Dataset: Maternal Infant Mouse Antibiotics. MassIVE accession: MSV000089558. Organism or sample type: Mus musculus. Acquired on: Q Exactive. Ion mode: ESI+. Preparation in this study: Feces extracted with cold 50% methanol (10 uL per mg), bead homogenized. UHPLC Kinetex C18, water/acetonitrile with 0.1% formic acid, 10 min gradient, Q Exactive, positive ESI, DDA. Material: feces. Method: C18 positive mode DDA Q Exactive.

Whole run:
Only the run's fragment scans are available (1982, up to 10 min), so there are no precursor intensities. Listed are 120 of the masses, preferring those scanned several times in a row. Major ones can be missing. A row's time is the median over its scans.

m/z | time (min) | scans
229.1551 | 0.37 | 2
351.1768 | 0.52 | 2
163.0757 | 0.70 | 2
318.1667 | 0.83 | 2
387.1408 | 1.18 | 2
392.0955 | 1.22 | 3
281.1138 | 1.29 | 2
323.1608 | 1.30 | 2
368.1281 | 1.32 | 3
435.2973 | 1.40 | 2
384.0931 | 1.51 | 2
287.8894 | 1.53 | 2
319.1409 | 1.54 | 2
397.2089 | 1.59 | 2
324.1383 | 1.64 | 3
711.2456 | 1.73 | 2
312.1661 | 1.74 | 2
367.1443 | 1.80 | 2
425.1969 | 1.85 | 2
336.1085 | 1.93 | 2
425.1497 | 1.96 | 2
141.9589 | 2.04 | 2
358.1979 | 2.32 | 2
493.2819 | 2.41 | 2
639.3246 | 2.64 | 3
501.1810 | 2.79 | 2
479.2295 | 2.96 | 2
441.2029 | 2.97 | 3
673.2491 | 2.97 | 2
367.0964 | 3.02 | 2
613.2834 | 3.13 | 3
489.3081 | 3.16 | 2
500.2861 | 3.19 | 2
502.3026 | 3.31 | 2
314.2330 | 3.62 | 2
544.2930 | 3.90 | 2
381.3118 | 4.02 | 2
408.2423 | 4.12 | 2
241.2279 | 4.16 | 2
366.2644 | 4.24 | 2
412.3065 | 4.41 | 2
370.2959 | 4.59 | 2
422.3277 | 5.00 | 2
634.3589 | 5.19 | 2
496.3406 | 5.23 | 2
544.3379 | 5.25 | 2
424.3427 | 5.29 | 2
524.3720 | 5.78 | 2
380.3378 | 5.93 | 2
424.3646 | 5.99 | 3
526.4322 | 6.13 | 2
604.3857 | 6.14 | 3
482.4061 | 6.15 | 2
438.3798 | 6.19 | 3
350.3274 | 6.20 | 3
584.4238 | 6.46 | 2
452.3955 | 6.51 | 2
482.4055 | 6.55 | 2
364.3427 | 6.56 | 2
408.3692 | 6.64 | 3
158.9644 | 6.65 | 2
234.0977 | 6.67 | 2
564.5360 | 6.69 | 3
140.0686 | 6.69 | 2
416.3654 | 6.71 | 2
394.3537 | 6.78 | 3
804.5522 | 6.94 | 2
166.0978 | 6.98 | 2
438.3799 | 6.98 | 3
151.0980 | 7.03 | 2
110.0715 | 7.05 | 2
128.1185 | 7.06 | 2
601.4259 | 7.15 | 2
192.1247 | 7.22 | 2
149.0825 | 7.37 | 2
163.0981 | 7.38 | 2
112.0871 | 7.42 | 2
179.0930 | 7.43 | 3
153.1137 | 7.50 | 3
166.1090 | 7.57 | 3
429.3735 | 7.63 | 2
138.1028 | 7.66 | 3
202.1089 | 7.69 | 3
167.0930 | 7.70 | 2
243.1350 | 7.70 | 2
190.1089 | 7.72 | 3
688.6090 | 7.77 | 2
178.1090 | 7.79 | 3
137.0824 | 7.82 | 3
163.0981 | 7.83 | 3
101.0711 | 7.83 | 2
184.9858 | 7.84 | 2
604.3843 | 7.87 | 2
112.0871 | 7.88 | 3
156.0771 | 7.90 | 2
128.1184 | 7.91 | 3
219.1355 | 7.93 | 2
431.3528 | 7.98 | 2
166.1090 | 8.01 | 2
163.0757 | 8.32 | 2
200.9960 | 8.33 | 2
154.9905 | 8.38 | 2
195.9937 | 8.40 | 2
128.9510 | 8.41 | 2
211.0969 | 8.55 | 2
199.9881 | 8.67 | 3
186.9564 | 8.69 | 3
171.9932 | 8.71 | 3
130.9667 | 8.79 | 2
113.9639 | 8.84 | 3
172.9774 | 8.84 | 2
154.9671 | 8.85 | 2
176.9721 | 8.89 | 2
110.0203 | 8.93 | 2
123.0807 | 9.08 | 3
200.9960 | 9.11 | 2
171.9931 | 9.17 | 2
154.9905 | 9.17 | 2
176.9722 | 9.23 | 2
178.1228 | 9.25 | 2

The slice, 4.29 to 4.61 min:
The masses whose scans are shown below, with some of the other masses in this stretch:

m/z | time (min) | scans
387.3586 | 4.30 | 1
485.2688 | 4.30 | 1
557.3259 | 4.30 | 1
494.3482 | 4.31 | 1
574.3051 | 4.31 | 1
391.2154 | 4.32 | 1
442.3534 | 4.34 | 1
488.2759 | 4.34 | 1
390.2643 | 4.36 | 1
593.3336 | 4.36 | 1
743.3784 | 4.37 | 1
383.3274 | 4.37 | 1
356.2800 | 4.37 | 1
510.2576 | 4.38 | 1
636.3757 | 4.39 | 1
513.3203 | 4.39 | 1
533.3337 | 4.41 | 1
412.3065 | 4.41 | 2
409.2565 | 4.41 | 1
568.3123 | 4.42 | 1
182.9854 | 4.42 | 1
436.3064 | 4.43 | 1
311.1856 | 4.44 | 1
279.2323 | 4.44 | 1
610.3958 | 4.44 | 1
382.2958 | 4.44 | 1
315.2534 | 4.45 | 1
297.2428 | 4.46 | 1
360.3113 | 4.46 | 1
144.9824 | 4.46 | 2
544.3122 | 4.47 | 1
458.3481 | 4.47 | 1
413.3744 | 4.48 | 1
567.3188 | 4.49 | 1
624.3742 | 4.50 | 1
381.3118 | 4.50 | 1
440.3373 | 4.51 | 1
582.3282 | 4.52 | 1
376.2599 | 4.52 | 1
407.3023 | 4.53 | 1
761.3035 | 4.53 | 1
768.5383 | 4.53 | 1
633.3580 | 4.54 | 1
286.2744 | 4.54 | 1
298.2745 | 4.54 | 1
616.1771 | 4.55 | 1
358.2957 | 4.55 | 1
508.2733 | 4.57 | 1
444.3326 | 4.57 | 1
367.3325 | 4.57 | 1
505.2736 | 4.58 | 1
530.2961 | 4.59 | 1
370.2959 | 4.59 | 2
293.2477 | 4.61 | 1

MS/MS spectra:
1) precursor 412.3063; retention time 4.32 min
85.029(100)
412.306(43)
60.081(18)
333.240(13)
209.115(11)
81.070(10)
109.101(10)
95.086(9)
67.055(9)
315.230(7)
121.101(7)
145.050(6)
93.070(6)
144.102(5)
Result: [M+H]+ of CAR 16:2;O, C23H41NO5 (rule-based lipid annotation). Only the carbons, unsaturation and extra oxygens of the chain are known.
Peak formulas, by exact mass: 60.081 = C3H10N+; 67.055 = C5H7+; 81.070 = C6H9+; 85.029 = C4H5O2+; 93.070 = C7H9+; 95.086 = C7H11+; 109.101 = C8H13+; 121.101 = C9H13+; 144.102 = C7H14NO2+; 145.050 = C6H9O4+; 412.306 = C23H42NO5+ (precursor)

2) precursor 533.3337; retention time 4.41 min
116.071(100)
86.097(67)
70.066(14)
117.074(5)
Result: Ranked ion formulas (unconfirmed): C28H45N4O6+, score 0.08. Low-mass fragments fit 116.071 C5H10NO2+, 86.097 C5H12N+, 70.066 C4H8N+.

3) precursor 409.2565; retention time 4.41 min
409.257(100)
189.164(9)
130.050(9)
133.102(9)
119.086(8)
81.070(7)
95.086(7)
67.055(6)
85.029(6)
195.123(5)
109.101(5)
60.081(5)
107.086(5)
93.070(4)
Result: Low-mass fragments fit 133.102 C10H13+, 130.050 C5H8NO3+, 119.086 C9H11+, 109.101 C8H13+, 107.086 C8H11+, 95.086 C7H11+, 93.070 C7H9+, 85.029 C4H5O2+, 81.070 C6H9+, 67.055 C5H7+, 60.081 C3H10N+. Commonly read as 85.029 (the acylcarnitine marker), though other structures fit.

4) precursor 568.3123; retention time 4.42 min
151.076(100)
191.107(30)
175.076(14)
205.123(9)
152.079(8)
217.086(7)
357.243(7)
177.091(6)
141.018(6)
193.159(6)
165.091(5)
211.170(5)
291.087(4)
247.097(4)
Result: Ion C29H46NO10+, likely [M+NH4]+ of C29H42O10; structure open. Estimated probability 0.98.
Peak formulas, by exact mass: 141.018 = C6H5O4+; 151.076 = C9H11O2+; 165.091 = C10H13O2+; 175.076 = C11H11O2+; 177.091 = C11H13O2+; 191.107 = C12H15O2+; 193.159 = C13H21O+; 205.123 = C13H17O2+; 211.170 = C13H23O2+; 217.086 = C13H13O3+; 247.097 = C14H15O4+; 291.087 = C15H15O6+; 357.243 = C23H33O3+

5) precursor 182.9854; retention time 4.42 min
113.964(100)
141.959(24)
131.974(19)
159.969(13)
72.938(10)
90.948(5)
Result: Reads as inorganic or metal-containing ion. Estimated probability 0.80.

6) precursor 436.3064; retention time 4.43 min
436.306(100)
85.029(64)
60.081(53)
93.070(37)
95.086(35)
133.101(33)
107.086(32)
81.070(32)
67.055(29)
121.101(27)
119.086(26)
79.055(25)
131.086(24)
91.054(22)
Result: [M+H]+ of CAR 18:4;O, C25H41NO5 (rule-based lipid annotation).
Peak formulas, by exact mass: 60.081 = C3H10N+; 67.055 = C5H7+; 79.055 = C6H7+; 81.070 = C6H9+; 85.029 = C4H5O2+; 91.054 = C7H7+; 93.070 = C7H9+; 95.086 = C7H11+; 107.086 = C8H11+; 119.086 = C9H11+; 121.101 = C9H13+; 131.086 = C10H11+; 133.101 = C10H13+; 436.306 = C25H42NO5+ (precursor)

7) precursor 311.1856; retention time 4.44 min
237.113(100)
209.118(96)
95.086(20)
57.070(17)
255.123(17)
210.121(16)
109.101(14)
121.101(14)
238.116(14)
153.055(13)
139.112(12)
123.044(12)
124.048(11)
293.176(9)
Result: Tentative composition C17H27O5+. Estimated probability 0.88.
Peak formulas, by exact mass: 57.070 = C4H9+; 95.086 = C7H11+; 109.101 = C8H13+; 121.101 = C9H13+ loss of C8H14O5; 123.044 = C7H7O2+ loss of C10H20O3; 139.112 = C9H15O+ loss of C8H12O4; 153.055 = C8H9O3+ loss of C9H18O2; 209.118 = C12H17O3+ loss of C5H10O2; 237.113 = C13H17O4+ loss of C4H10O; 255.123 = C13H19O5+ loss of C4H8; 293.176 = C17H25O4+ loss of H2O

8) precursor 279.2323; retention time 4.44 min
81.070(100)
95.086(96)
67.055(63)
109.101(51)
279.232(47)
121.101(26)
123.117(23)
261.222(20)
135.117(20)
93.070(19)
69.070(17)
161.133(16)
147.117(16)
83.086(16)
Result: The ion is C18H31O2+. Estimated probability 1.00.
Peak formulas, by exact mass: 67.055 = C5H7+; 69.070 = C5H9+; 81.070 = C6H9+ loss of C12H22O2; 83.086 = C6H11+ loss of C12H20O2; 93.070 = C7H9+ loss of C11H22O2; 95.086 = C7H11+ loss of C11H20O2; 109.101 = C8H13+ loss of C10H18O2; 121.101 = C9H13+ loss of C9H18O2; 123.117 = C9H15+ loss of C9H16O2; 135.117 = C10H15+ loss of C8H16O2; 147.117 = C11H15+ loss of C7H16O2; 161.133 = C12H17+ loss of C6H14O2; 261.222 = C18H29O+ loss of H2O; 279.232 = C18H31O2+ (precursor)

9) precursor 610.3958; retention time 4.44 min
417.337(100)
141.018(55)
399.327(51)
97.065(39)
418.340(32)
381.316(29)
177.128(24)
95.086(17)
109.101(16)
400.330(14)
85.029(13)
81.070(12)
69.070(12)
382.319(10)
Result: Ion C33H56NO9+, likely [M+NH4]+ of C33H52O9; structure open. Estimated probability 0.99.
Peak formulas, by exact mass: 69.070 = C5H9+; 81.070 = C6H9+; 85.029 = C4H5O2+; 95.086 = C7H11+; 97.065 = C6H9O+; 109.101 = C8H13+; 141.018 = C6H5O4+; 177.128 = C12H17O+; 381.316 = C27H41O+; 399.327 = C27H43O2+; 417.337 = C27H45O3+ loss of C6H11NO6

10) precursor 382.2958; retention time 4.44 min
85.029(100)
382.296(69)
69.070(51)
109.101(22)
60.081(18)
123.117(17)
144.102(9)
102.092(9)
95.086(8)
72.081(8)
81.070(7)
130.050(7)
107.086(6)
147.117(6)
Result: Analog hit: CAR 18:2 | [M+H]+ | delta -42.0470 | -C3H6. Formula C22H39NO4, [M+H]+. The link is tentative.
Peak formulas, by exact mass: 60.081 = C3H10N+; 69.070 = C5H9+; 81.070 = C6H9+; 85.029 = C4H5O2+; 95.086 = C7H11+; 109.101 = C8H13+; 123.117 = C9H15+; 144.102 = C7H14NO2+; 147.117 = C11H15+; 382.296 = C22H40NO4+ (precursor)

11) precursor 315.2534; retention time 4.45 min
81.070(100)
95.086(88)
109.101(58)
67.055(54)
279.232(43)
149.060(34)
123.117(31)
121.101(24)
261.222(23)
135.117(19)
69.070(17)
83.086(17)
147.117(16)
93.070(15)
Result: Ion C18H35O4+, likely [M+H]+ of C18H34O4; structure open. Estimated probability 0.79.
Peak formulas, by exact mass: 67.055 = C5H7+; 69.070 = C5H9+; 81.070 = C6H9+; 83.086 = C6H11+; 93.070 = C7H9+; 95.086 = C7H11+; 109.101 = C8H13+; 121.101 = C9H13+; 123.117 = C9H15+ loss of C9H20O4; 135.117 = C10H15+; 147.117 = C11H15+; 261.222 = C18H29O+ loss of 3 H2O; 279.232 = C18H31O2+ loss of 2 H2O
Ranked candidates for C18H34O4 [M+H]+: 18-hydroxy-(9,10)-epoxy-octadecanoate, O=C(O)CCCCCCCC1OC1CCCCCCCCO: 0.10; other: 0.90

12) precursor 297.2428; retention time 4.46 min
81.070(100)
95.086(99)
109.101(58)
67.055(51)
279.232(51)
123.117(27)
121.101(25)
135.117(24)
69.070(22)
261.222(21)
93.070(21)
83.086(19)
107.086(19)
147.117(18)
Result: Appears at about the same time as scan 11, and the two masses fit one molecule, C18H34O4, as [M+H]+ there and [M+H-H2O]+ here. Tentatively the lipid FA 18:1;O2 (C18H34O4, [M+H-H2O]+). Estimated probability 0.55.
Peak formulas, by exact mass: 67.055 = C5H7+; 69.070 = C5H9+; 81.070 = C6H9+; 83.086 = C6H11+; 93.070 = C7H9+; 95.086 = C7H11+; 107.086 = C8H11+ loss of C10H22O3; 109.101 = C8H13+ loss of C10H20O3; 121.101 = C9H13+ loss of C9H20O3; 123.117 = C9H15+ loss of C9H18O3; 135.117 = C10H15+ loss of C8H18O3; 147.117 = C11H15+; 261.222 = C18H29O+ loss of 2 H2O; 279.232 = C18H31O2+ loss of H2O

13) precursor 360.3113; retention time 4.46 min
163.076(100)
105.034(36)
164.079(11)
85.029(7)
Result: Best formula C20H38O4 as [M+NH4]+; not identified further.
Peak formulas, by exact mass: 85.029 = C4H5O2+; 105.034 = C7H5O+

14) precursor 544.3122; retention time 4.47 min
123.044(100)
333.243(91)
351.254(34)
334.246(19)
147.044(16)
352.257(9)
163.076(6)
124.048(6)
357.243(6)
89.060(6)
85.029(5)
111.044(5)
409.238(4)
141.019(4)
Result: Ion C27H46NO10+, likely [M+NH4]+ of C27H42O10; structure open. Estimated probability 0.86.
Peak formulas, by exact mass: 85.029 = C4H5O2+; 89.060 = C4H9O2+; 111.044 = C6H7O2+; 123.044 = C7H7O2+; 141.019 = C6H5O4+; 147.044 = C9H7O2+; 163.076 = C10H11O2+; 333.243 = C21H33O3+; 351.254 = C21H35O4+ loss of C6H11NO6; 409.238 = C26H33O4+
Ranked candidates for C27H42O10 [M+NH4]+: O=C(O)CCCCCCCCCCCCCCc1cc(O)cc(OC2OC(C(=O)O)C(O)C(O)C2O)c1 (in silico): 0.15; other: 0.85

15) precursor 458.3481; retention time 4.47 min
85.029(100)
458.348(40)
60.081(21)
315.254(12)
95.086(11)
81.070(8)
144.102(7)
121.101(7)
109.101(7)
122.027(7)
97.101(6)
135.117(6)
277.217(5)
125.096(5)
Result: Fragments are those of a acylcarnitine. Mass fits CAR 18:1;O2, C25H47NO6, as [M+H]+. Only the carbons, unsaturation and extra oxygens of the chain are known.
Peak formulas, by exact mass: 60.081 = C3H10N+; 81.070 = C6H9+; 85.029 = C4H5O2+; 95.086 = C7H11+; 97.101 = C7H13+; 109.101 = C8H13+; 121.101 = C9H13+; 125.096 = C8H13O+; 135.117 = C10H15+; 144.102 = C7H14NO2+; 315.254 = C18H35O4+ loss of C7H13NO2; 458.348 = C25H48NO6+ (precursor)

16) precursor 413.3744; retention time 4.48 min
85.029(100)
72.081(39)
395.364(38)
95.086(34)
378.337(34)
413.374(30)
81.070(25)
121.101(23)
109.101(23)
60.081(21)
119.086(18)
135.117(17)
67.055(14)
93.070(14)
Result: Tentative composition C24H49N2O3+. Estimated probability 0.53.
Peak formulas, by exact mass: 60.081 = C3H10N+; 67.055 = C5H7+; 72.081 = C4H10N+; 81.070 = C6H9+; 85.029 = C4H5O2+; 93.070 = C7H9+; 95.086 = C7H11+; 109.101 = C8H13+; 119.086 = C9H11+; 121.101 = C9H13+; 135.117 = C10H15+; 378.337 = C24H44NO2+ loss of H2O + NH3; 395.364 = C24H47N2O2+ loss of H2O; 413.374 = C24H49N2O3+ (precursor)

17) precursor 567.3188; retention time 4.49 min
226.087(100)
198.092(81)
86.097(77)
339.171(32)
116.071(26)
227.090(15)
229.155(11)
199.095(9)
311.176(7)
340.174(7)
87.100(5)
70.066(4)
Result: Ranked ion formulas (unconfirmed): C31H43N4O6+, score 0.21. Low-mass fragments fit 116.071 C5H10NO2+, 86.097 C5H12N+. Commonly read as 86.097 (leucine or isoleucine immonium), though other structures fit.

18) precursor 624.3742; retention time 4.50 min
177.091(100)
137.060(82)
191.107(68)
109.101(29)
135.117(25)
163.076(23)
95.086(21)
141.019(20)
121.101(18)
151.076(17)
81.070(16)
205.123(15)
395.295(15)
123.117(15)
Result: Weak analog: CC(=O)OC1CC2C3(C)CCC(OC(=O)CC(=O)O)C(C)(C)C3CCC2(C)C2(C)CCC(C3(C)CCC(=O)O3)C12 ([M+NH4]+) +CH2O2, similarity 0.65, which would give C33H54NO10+. Ranked ion formulas (unconfirmed): C33H54NO10+, score 0.41. Low-mass fragments fit 151.076 C9H11O2+, 141.019 C6H5O4+, 137.060 C8H9O2+, 135.117 C10H15+, 123.117 C9H15+, 121.101 C9H13+, 109.101 C8H13+, 95.086 C7H11+, 81.070 C6H9+.

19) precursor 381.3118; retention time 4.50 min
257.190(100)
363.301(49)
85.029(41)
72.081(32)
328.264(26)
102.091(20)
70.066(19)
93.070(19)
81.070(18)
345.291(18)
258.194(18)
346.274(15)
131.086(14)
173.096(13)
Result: Tentative composition C22H41N2O3+. Estimated probability 0.50.
Peak formulas, by exact mass: 70.066 = C4H8N+; 72.081 = C4H10N+; 81.070 = C6H9+; 85.029 = C4H5O2+; 93.070 = C7H9+; 102.091 = C5H12NO+; 131.086 = C10H11+; 173.096 = C12H13O+; 328.264 = C22H34NO+ loss of 2 H2O + NH3; 345.291 = C22H37N2O+ loss of 2 H2O; 346.274 = C22H36NO2+ loss of H2O + NH3; 363.301 = C22H39N2O2+ loss of H2O

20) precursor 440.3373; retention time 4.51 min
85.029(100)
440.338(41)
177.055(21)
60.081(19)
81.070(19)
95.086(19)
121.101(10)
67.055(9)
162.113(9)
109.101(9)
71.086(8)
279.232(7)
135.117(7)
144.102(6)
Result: Elutes with scan 15, and together they fit one molecule, C25H47NO6, as [M+H]+ there and [M+H-H2O]+ here. Without that clue: CAR 18:2;O, C25H45NO5, [M+H]+; acylcarnitine by its class-specific fragments. The places of the oxygens and of any double bond are not determined.
Peak formulas, by exact mass: 60.081 = C3H10N+; 67.055 = C5H7+; 71.086 = C5H11+; 81.070 = C6H9+; 85.029 = C4H5O2+; 95.086 = C7H11+; 109.101 = C8H13+; 121.101 = C9H13+; 135.117 = C10H15+; 144.102 = C7H14NO2+; 162.113 = C7H16NO3+; 177.055 = C10H9O3+; 279.232 = C18H31O2+ loss of C7H15NO3; 440.338 = C25H46NO5+ (precursor)

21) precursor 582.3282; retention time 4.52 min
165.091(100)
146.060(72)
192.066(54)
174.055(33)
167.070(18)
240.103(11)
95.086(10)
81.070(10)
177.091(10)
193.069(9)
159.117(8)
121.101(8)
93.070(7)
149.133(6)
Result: Ranked ion formulas (unconfirmed): C30H48NO10+, score 0.79. If C30H48NO10+: assigned product ions: 240.103 C15H14NO2+, 192.066 C10H10NO3+, 177.091 C11H13O2+, 174.055 C10H8NO2+, 167.070 C9H11O3+, 165.091 C10H13O2+, 159.117 C12H15+, 149.133 C11H17+, 121.101 C9H13+, 95.086 C7H11+, 93.070 C7H9+, 81.070 C6H9+.

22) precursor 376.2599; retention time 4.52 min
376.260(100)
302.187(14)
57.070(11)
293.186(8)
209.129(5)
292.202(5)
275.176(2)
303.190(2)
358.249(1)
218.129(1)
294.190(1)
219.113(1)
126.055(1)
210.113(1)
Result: The ion is C21H34N3O3+. Estimated probability 0.93.
Peak formulas, by exact mass: 57.070 = C4H9+; 126.055 = C6H8NO2+; 209.129 = C11H17N2O2+ loss of C10H17NO; 210.113 = C11H16NO3+ loss of C10H18N2; 218.129 = C12H16N3O+ loss of C9H18O2; 219.113 = C12H15N2O2+ loss of C9H19NO; 275.176 = C16H23N2O2+ loss of C5H11NO; 292.202 = C16H26N3O2+ loss of C5H8O; 293.186 = C16H25N2O3+ loss of C5H9N; 302.187 = C17H24N3O2+ loss of C4H10O; 358.249 = C21H32N3O2+ loss of H2O; 376.260 = C21H34N3O3+ (precursor)

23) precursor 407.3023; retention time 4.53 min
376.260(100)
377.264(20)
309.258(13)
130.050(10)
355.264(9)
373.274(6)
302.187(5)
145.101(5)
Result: Ranked ion formulas (unconfirmed): C22H39N4O3+, score 0.15. Neutral losses: CH5N to 376.260. Low-mass fragments fit 130.050 C5H8NO3+.

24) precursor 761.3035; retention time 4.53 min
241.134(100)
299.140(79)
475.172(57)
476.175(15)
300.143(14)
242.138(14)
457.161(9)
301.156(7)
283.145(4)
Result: Ion C39H45N4O12+, likely [M+H]+ of C39H44N4O12; structure open. Estimated probability 0.93. Likely class: Tetrapyrroles and derivatives.
Peak formulas, by exact mass: 241.134 = C15H17N2O+; 283.145 = C17H19N2O2+; 299.140 = C17H19N2O3+; 301.156 = C17H21N2O3+; 457.161 = C23H25N2O8+; 475.172 = C23H27N2O9+
Ranked candidates for C39H44N4O12 [M+H]+: Bilirubin glucuronide, C=CC1=C(C)C(=Cc2[nH]c(Cc3[nH]c(C=C4NC(=O)C(C)=C4C=C)c(C)c3CCC(=O)O)c(CCC(=O)OC3OC(C(=O)O)C(O)C(O)C3O)c2C)NC1=O: 0.25; mono(glucosyluronic acid)bilirubin, C=CC1=C(C)C(=Cc2[nH]c(Cc3[nH]c(C=C4NC(=O)C(C)=C4C=C)c(C)c3CCC(=O)OC3OC(C(=O)O)C(O)C(O)C3O)c(CCC(=O)O)c2C)NC1=O: 0.21; C=CC1=C(C)C(=Cc2[nH]c(Cc3[nH]c(C=C4NC(=O)C(C)=C4C=C)c(C)c3CCC(=O)O)c(CCC(=O)OC3C(O)OC(C(=O)O)C(O)C3O)c2C)NC1=O: 0.06; other: 0.48

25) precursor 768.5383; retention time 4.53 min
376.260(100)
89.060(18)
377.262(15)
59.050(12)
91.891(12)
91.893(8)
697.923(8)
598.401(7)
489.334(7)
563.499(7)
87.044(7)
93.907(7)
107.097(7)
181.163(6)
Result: [2M+NH4]+ of C21H33N3O3, probably CC(C)(C)C(=O)Nc1cc(NC(=O)C(C)(C)C)cc(NC(=O)C(C)(C)C)c1. This ion alone may not settle the call. Estimated probability 0.70.
Peak formulas, by exact mass: 59.050 = C3H7O+; 87.044 = C4H7O2+; 376.260 = C21H34N3O3+

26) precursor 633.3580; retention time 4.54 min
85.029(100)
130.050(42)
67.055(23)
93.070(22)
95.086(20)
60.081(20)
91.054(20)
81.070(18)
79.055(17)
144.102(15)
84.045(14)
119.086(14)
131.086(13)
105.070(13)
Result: Ranked ion formulas (unconfirmed): C34H53N2O7S+, score 0.44. Low-mass fragments fit 144.102 C7H14NO2+, 131.086 C10H11+, 130.050 C5H8NO3+, 119.086 C9H11+, 105.070 C8H9+, 95.086 C7H11+, 93.070 C7H9+, 91.054 C7H7+, 85.029 C4H5O2+, 84.045 C4H6NO+, 81.070 C6H9+, 79.055 C6H7+, 67.055 C5H7+, 60.081 C3H10N+. Commonly read as 91.054 (benzyl or tropylium), 85.029 (the acylcarnitine marker), though other structures fit.

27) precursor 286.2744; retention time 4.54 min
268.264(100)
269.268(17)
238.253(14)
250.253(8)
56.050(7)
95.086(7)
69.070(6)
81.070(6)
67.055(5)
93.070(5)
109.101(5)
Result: Ion C17H36NO2+, likely [M+H]+ of C17H35NO2; structure open. Estimated probability 0.96. Likely class: Organooxygen compounds.
Peak formulas, by exact mass: 56.050 = C3H6N+; 67.055 = C5H7+; 69.070 = C5H9+; 81.070 = C6H9+; 93.070 = C7H9+; 95.086 = C7H11+; 109.101 = C8H13+; 238.253 = C16H32N+ loss of CH4O2; 250.253 = C17H32N+ loss of 2 H2O; 268.264 = C17H34NO+ loss of H2O

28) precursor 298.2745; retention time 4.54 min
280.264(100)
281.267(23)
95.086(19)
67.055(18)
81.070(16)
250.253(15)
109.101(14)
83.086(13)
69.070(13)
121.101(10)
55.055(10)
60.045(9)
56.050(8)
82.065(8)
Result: Ion C18H36NO2+, likely [M+H]+ of C18H35NO2; structure open. Estimated probability 0.91.
Peak formulas, by exact mass: 55.055 = C4H7+; 56.050 = C3H6N+; 60.045 = C2H6NO+; 67.055 = C5H7+; 69.070 = C5H9+; 81.070 = C6H9+; 82.065 = C5H8N+; 83.086 = C6H11+; 95.086 = C7H11+; 109.101 = C8H13+ loss of C10H23NO2; 121.101 = C9H13+; 250.253 = C17H32N+ loss of CH4O2; 280.264 = C18H34NO+ loss of H2O

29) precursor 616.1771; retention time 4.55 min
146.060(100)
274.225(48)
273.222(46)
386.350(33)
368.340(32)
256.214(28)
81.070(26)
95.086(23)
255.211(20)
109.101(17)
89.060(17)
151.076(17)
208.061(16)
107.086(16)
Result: Low-mass fragments fit 151.076 C9H11O2+, 109.101 C8H13+, 107.086 C8H11+, 95.086 C7H11+, 89.060 C4H9O2+, 81.070 C6H9+. Commonly read as 89.060 (polyethylene glycol unit), though other structures fit.

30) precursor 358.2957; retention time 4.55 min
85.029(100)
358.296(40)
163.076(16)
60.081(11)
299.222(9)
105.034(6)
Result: acylcarnitine; CAR 13:0; C20H39NO4; [M+H]+. Branching and the place of the chain on the backbone are not determined.
Peak formulas, by exact mass: 60.081 = C3H10N+; 85.029 = C4H5O2+; 105.034 = C7H5O+; 163.076 = C10H11O2+; 299.222 = C17H31O4+ loss of C3H9N; 358.296 = C20H40NO4+ (precursor)

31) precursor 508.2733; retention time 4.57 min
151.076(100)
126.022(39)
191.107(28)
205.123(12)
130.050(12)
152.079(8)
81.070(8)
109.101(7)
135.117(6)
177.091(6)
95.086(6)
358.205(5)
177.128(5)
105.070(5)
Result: Ion C27H42NO6S+, likely [M+H]+ of C27H41NO6S; structure open. Estimated probability 0.90.
Peak formulas, by exact mass: 81.070 = C6H9+; 95.086 = C7H11+; 105.070 = C8H9+; 109.101 = C8H13+; 126.022 = C2H8NO3S+; 130.050 = C5H8NO3+; 135.117 = C10H15+; 151.076 = C9H11O2+; 177.091 = C11H13O2+; 177.128 = C12H17O+; 191.107 = C12H15O2+; 205.123 = C13H17O2+; 358.205 = C18H32NO4S+ loss of C9H10O2
Ranked candidates for C27H41NO6S [M+H]+: CC(=CCCC1(C)CCc2cc(O)c(C)c(C)c2O1)CCC=C(C)CCC(=O)NCCS(=O)(=O)O (in silico): 0.21; other: 0.79

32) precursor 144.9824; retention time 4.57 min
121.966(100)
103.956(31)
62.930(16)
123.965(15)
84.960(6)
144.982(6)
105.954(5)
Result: Reads as inorganic or metal-containing ion. Estimated probability 0.80.

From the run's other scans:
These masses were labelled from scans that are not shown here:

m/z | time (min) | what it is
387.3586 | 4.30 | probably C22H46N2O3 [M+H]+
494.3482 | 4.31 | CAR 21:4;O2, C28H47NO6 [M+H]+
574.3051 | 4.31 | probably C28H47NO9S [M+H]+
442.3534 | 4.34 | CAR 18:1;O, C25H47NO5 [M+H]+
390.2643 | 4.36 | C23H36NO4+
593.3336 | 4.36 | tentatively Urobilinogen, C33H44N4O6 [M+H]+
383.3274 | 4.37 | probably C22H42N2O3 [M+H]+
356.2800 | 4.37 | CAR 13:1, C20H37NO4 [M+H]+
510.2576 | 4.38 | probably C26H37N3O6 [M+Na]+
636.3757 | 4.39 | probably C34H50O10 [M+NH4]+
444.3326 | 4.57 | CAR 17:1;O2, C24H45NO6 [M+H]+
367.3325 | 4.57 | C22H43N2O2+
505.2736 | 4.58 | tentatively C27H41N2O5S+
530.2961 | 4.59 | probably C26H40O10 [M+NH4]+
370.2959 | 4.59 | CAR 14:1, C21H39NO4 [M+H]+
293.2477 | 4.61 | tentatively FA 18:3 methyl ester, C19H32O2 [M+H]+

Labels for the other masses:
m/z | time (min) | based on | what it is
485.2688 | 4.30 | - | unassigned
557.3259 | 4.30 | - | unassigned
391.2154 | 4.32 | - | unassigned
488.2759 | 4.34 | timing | probably [M+H]+ of the molecule that gives 510.2576 (C26H37N3O6)
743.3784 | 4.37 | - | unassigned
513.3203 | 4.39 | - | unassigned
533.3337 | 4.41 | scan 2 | unassigned
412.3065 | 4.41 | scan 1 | CAR 16:2;O, C23H41NO5 [M+H]+
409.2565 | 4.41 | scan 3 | unassigned
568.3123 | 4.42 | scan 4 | probably C29H42O10 [M+NH4]+
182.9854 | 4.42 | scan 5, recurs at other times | probably an inorganic or metal-containing ion (perhaps background, or a peak's tail)
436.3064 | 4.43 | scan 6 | CAR 18:4;O, C25H41NO5 [M+H]+
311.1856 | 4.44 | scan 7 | tentatively C17H27O5+
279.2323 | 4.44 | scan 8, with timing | probably [M+H-2H2O]+ of the molecule that gives 297.2428 (tentatively FA 18:1;O2)
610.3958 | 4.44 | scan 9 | probably C33H52O9 [M+NH4]+
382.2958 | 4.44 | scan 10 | probably C22H39NO4 [M+H]+
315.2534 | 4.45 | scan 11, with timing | probably [M+H]+ of the molecule that gives 297.2428 (tentatively FA 18:1;O2)
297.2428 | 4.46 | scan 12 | tentatively FA 18:1;O2, C18H34O4 [M+H-H2O]+
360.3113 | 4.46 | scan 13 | probably C20H38O4 [M+NH4]+
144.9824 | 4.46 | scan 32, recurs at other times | probably an inorganic or metal-containing ion (perhaps background, or a peak's tail)
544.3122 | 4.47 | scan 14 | probably C27H42O10 [M+NH4]+
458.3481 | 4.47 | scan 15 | CAR 18:1;O2, C25H47NO6 [M+H]+
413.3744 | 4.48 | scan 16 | tentatively C24H49N2O3+
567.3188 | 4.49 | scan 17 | unassigned
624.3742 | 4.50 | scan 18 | unassigned
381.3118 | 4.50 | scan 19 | tentatively C22H41N2O3+
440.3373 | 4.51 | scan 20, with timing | CAR 18:2;O, C25H45NO5 [M+H]+, though it may just be [M+H-H2O]+ of the molecule that gives 458.3481 (CAR 18:1;O2)
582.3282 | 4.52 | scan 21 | unassigned
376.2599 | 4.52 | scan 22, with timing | probably [M+H]+ of the molecule that gives 768.5383 (C21H33N3O3), usually a lab contaminant
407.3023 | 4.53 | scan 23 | unassigned
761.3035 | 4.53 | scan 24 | probably C39H44N4O12 [M+H]+
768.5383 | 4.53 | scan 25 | likely CC(C)(C)C(=O)Nc1cc(NC(=O)C(C)(C)C)cc(NC(=O)C(C)(C)C)c1, C21H33N3O3 [2M+NH4]+, usually a lab contaminant
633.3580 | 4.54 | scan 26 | unassigned
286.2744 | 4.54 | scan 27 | probably C17H35NO2 [M+H]+
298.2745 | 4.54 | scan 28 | probably C18H35NO2 [M+H]+
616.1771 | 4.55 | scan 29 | unassigned
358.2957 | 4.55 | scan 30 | CAR 13:0, C20H39NO4 [M+H]+
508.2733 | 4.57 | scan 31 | probably C27H41NO6S [M+H]+

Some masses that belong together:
- At 4.38 min, 2 masses probably come from one molecule, C26H37N3O6: 510.2576 [M+Na]+ and 488.2759 [M+H]+.
- At 4.46 min, 3 masses probably come from one molecule, tentatively FA 18:1;O2 (C18H34O4): 297.2428 [M+H-H2O]+, 315.2534 [M+H]+ and 279.2323 [M+H-2H2O]+.
- At 4.53 min, 2 masses probably come from one molecule, likely CC(C)(C)C(=O)Nc1cc(NC(=O)C(C)(C)C)cc(NC(=O)C(C)(C)C)c1 (C21H33N3O3), usually a lab contaminant: 768.5383 [2M+NH4]+ and 376.2599 [M+H]+.